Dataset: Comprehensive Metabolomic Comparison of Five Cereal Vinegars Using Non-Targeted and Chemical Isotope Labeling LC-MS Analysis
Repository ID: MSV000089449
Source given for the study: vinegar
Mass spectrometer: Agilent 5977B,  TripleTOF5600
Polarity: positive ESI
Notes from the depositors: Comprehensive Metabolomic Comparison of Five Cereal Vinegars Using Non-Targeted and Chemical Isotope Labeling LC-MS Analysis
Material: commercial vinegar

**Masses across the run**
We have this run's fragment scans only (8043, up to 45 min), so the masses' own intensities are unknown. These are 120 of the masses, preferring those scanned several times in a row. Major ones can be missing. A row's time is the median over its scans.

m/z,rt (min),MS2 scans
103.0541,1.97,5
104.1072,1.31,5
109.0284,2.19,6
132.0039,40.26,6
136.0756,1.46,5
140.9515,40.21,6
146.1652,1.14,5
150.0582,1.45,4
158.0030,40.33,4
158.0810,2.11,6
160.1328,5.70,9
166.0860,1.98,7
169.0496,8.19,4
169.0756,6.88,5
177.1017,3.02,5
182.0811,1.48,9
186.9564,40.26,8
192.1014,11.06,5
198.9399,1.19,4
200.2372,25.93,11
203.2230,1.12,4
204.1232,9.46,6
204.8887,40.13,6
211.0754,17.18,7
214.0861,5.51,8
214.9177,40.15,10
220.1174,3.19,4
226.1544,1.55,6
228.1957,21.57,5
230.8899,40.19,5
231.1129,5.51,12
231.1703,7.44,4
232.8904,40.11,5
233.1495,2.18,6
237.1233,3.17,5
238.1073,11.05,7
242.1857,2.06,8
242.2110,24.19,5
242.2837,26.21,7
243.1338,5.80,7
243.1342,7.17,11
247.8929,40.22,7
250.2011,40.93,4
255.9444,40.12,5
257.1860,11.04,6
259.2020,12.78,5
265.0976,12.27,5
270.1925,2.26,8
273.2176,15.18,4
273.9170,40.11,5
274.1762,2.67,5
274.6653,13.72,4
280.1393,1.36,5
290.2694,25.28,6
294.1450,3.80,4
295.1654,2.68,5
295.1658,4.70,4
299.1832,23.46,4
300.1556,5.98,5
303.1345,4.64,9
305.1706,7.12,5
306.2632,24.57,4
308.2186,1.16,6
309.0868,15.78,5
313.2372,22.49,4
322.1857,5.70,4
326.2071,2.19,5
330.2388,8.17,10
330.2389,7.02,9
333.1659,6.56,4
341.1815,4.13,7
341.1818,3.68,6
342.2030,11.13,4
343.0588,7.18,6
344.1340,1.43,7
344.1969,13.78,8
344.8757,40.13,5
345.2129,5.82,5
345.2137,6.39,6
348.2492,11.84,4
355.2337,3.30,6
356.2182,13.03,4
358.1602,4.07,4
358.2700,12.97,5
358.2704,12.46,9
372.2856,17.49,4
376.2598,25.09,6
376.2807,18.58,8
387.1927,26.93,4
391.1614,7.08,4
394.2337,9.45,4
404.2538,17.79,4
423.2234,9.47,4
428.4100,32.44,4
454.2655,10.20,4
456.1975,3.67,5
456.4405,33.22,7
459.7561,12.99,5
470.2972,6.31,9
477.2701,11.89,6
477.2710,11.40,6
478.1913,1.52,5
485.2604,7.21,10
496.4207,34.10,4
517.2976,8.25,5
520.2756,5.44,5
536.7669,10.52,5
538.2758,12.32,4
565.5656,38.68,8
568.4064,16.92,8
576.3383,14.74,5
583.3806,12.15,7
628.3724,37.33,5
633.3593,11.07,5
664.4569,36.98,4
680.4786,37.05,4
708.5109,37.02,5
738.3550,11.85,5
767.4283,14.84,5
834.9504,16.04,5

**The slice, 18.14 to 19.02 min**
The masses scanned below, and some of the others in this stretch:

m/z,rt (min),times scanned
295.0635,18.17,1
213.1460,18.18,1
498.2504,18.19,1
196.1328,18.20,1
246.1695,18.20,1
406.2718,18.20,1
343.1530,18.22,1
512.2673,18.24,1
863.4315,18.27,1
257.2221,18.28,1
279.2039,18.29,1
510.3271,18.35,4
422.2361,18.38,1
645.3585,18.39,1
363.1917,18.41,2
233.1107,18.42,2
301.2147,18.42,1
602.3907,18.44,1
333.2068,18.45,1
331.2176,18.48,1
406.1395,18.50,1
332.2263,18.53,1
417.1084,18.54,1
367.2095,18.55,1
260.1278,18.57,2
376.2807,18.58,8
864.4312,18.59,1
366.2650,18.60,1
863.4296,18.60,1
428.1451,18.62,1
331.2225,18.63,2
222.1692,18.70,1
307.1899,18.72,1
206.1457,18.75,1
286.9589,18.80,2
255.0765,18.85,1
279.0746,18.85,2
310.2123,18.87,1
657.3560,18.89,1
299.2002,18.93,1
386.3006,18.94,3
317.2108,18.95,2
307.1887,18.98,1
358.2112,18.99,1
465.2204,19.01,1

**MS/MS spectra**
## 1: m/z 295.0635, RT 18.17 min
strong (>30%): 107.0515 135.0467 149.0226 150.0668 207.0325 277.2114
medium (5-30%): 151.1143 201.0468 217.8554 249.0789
Unknown.

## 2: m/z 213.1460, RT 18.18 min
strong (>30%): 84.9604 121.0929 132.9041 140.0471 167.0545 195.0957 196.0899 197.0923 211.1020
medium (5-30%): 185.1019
Unknown.

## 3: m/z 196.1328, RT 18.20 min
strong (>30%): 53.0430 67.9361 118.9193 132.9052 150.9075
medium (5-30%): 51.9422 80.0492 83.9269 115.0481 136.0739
Ion formula probably C11H18NO2+. Much of the strong signal is not assigned to this ion.

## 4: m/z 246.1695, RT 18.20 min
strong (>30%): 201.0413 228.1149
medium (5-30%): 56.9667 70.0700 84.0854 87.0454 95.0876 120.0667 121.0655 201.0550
Ion formula probably C12H24NO4+.

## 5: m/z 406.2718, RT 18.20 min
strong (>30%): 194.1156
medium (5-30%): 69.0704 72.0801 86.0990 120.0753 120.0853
Ion formula probably C22H36N3O4+. This scan alone may not settle the call. Much of the strong signal is not assigned to this ion.

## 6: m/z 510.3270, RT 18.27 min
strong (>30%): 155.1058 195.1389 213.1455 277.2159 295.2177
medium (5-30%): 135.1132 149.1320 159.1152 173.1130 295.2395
The ion is C24H48NO10+.

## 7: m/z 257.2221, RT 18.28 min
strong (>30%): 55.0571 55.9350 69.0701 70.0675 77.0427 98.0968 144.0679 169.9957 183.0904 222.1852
Ion formula probably C14H29N2O2+. Much of the strong signal is not assigned to this ion.

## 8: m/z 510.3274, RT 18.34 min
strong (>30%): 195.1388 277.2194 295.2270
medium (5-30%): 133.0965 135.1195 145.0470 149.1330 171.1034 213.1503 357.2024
Ion formula probably C24H48NO10+. This scan alone may not settle the call.

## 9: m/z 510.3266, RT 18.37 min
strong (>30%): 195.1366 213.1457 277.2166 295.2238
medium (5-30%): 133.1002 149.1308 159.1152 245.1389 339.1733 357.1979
Ion formula probably C24H48NO10+. This scan alone may not settle the call.

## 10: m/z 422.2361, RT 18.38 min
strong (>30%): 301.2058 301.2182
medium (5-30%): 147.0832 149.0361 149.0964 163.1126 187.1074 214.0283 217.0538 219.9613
Small ions: 163.1126 C11H15O+, 149.0964 C10H13O+.

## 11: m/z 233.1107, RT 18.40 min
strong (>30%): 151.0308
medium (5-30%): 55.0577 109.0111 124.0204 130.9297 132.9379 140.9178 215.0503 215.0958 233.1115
Ion formula probably C13H17N2S+. The call may need more than this one scan. Much of the strong signal is not assigned to this ion.

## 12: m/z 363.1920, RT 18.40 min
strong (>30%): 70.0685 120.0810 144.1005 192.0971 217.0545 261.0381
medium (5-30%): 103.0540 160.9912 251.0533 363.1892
Small ions: 120.0810 C8H10N+, 103.0540 C8H7+.

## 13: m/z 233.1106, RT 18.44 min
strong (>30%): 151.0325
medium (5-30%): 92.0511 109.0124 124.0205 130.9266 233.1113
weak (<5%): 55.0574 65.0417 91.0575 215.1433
Ion formula probably C13H17N2S+. The call may need more than this one scan.
Fragment ions: 233.1113 = C13H17N2S+ precursor; 151.0325 = C7H7N2S+ loss of C6H10
Possible structures for C13H16N2S [M+H]+ (probability): 56% N-Cyclohexyl-1,3-benzothiazol-2-amine, c1ccc2sc(NC3CCCCC3)nc2c1; 44% not listed

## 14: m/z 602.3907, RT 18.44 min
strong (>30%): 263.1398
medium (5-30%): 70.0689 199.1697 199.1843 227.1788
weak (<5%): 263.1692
The ion is C32H52N5O6+. Likely class: Polypeptides.
Fragment ions: 263.1398 = C14H19N2O3+; 227.1788 = C17H23+; 199.1697 = C12H23O2+

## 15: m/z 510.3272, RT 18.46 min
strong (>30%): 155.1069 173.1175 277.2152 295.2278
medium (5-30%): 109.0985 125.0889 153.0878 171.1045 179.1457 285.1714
Ion formula probably C24H48NO10+. This scan alone may not settle the call.
Fragment ions: 277.2152 = C18H29O2+; 173.1175 = C9H17O3+; 171.1045 = C12H13N+•; 155.1069 = C9H15O2+

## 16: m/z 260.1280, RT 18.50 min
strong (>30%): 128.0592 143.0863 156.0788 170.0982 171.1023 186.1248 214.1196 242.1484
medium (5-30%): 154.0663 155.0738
C15H18NO3+; most likely C15H17NO3 as [M+H]+. No structure assigned.

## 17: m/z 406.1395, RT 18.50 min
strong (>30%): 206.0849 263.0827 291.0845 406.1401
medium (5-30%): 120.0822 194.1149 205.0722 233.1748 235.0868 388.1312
Ion formula probably C22H20N3O5+.
Fragment ions: 406.1401 = C22H20N3O5+ precursor; 388.1312 = C22H18N3O4+ loss of H2O; 291.0845 = C13H13N3O5+•; 263.0827 = C16H11N2O2+; 235.0868 = C15H11N2O+; 206.0849 = C14H10N2+•
Possible structures for C22H19N3O5 [M+H]+ (probability): 13% O=C(OCC(=O)N1CCCC1=O)c1ccccc1Cc1nc2ccccc2c(=O)[nH]1; 5% O=C(O)C1CCCN1C(=O)c1cccc(Nc2c(Nc3ccccc3)c(=O)c2=O)c1; 82% not listed

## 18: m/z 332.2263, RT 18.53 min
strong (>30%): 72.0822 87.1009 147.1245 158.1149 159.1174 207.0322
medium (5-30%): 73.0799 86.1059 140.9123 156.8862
Small ions: 147.1245 C5H15N4O+.

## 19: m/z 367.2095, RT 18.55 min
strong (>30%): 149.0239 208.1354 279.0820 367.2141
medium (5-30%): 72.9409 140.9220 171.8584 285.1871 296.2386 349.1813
Unknown.

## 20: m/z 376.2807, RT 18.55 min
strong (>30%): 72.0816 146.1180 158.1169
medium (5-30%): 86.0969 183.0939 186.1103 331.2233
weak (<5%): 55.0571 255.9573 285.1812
Small ions: 146.1180 C7H16NO2+, 86.0969 C5H12N+, 72.0816 C4H10N+.

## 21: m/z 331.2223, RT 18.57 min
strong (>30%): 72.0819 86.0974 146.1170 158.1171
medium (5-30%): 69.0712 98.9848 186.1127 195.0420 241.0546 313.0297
C16H31N2O5+; most likely C16H30N2O5 as [M+H]+. No structure assigned. This scan alone may not settle the call.
Fragment ions: 186.1127 = C9H16NO3+; 158.1171 = C8H16NO2+; 146.1170 = C7H16NO2+; 86.0974 = C5H12N+

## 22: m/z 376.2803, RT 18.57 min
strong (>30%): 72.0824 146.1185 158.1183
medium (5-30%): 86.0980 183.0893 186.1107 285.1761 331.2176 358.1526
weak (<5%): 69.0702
Small ions: 158.1183 C8H16NO2+, 146.1185 C7H16NO2+.

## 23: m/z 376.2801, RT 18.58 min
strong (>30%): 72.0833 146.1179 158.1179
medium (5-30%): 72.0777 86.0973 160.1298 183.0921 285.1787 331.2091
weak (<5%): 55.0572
Small ions: 158.1179 C8H16NO2+, 146.1179 C7H16NO2+, 86.0973 C5H12N+.

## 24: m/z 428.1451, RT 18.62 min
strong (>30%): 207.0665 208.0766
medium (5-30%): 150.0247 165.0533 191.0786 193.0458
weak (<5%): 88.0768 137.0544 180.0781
Candidate ion formulas, none certain: C21H22N3O7+ 0.67. Top candidate: [M+H]+ of C21H21N3O7. Under C21H22N3O7+: assigned product ions: 208.0766 C14H10NO+, 207.0665 C11H11O4+, 193.0458 C5H9N2O6+.

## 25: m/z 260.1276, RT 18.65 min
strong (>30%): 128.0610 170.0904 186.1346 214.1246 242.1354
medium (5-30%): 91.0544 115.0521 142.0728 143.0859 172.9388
Ion formula probably C15H18NO3+. Much of the strong signal is not assigned to this ion.

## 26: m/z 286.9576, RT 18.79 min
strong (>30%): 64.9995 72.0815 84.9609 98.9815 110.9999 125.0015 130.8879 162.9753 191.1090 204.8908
Small ions: 72.0815 C4H10N+.

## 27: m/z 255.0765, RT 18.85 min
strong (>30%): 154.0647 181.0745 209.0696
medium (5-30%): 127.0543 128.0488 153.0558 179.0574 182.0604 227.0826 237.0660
C14H11N2O3+; most likely C14H10N2O3 as [M+H]+. No structure assigned.

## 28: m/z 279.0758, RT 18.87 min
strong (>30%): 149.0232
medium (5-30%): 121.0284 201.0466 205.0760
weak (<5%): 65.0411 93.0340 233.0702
Candidate ion formulas, none certain: C12H17NaO4P+ 0.18.

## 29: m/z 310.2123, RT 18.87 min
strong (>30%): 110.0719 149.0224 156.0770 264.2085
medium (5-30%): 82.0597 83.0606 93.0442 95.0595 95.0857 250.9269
Formula C16H27N3O3, ion [M+H]+. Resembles C10:0 N-Acyl Histidine (CCCCCCCCCC(=O)NC(Cc1c[nH]cn1)C(=O)O) but not peak for peak; possibly an isomer. Alternative with the same formula: His-C10:0 (CCCCCCCCCC(=O)NC(Cc1ncc[nH]1)C(=O)O).
Fragment ions: 264.2085 = C15H26N3O+ loss of CH2O2; 156.0770 = C6H10N3O2+; 110.0719 = C5H8N3+; 95.0857 = C7H11+; 93.0442 = C5H5N2+; 83.0606 = C4H7N2+

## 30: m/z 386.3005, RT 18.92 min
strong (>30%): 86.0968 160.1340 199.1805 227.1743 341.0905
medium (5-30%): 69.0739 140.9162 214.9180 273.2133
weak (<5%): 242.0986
Small ions: 160.1340 C8H18NO2+, 86.0968 C5H12N+.

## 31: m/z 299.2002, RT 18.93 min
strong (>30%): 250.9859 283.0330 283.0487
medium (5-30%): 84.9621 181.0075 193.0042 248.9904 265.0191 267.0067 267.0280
Ion formula probably C20H27O2+. Another ion of the same compound would help confirm this. Much of the strong signal is not assigned to this ion.

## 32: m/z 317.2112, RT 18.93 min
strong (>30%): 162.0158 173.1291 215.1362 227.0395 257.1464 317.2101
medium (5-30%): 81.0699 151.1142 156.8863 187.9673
Ion formula probably C20H29O3+. This scan alone may not settle the call. Much of the strong signal is not assigned to this ion.

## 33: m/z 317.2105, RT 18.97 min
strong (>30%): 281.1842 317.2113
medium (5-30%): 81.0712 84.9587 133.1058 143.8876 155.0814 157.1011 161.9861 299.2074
C20H29O3+; most likely C20H28O3 as [M+H]+. No structure assigned. Much of the strong signal is not assigned to this ion.

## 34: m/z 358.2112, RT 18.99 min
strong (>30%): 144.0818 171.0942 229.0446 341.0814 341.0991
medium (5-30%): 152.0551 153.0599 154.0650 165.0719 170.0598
Small ions: 144.0818 C10H10N+.

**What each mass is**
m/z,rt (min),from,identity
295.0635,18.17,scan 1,unassigned
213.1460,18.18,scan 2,unassigned
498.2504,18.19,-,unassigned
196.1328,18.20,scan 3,tentatively C11H18NO2+ (the spectrum may be mixed)
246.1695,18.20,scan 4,tentatively C12H24NO4+
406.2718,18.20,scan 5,tentatively C22H36N3O4+ (the spectrum may be mixed)
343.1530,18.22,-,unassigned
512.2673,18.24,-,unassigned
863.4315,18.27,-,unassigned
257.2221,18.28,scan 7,tentatively C14H29N2O2+ (the spectrum may be mixed)
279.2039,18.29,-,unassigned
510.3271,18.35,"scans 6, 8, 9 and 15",probably C24H48NO10+
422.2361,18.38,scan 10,unassigned
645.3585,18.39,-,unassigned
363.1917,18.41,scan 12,unassigned
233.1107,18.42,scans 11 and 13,tentatively C13H17N2S+ (the spectrum may be mixed)
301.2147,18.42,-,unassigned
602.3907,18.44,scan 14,C32H52N5O6+
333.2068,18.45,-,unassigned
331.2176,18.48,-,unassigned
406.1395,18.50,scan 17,tentatively C22H20N3O5+
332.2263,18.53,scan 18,unassigned
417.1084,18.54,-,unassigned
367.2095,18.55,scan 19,unassigned
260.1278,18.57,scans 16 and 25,probably C15H17NO3 [M+H]+
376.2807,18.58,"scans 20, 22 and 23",unassigned
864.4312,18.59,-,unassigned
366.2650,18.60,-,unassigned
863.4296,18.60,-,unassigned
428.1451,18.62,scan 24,unassigned
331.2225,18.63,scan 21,probably C16H30N2O5 [M+H]+
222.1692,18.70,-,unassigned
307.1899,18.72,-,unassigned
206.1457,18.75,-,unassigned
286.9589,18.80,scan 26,unassigned
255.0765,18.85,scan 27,probably C14H10N2O3 [M+H]+
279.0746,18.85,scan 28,unassigned
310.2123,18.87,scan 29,"tentatively C10:0 N-Acyl Histidine or an isomer, C16H27N3O3 [M+H]+"
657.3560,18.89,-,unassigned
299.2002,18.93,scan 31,tentatively C20H27O2+ (the spectrum may be mixed)
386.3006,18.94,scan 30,unassigned
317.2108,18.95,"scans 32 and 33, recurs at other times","probably C20H28O3 [M+H]+ (the spectrum may be mixed) (perhaps background, or a peak's tail)"
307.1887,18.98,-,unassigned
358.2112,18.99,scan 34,unassigned
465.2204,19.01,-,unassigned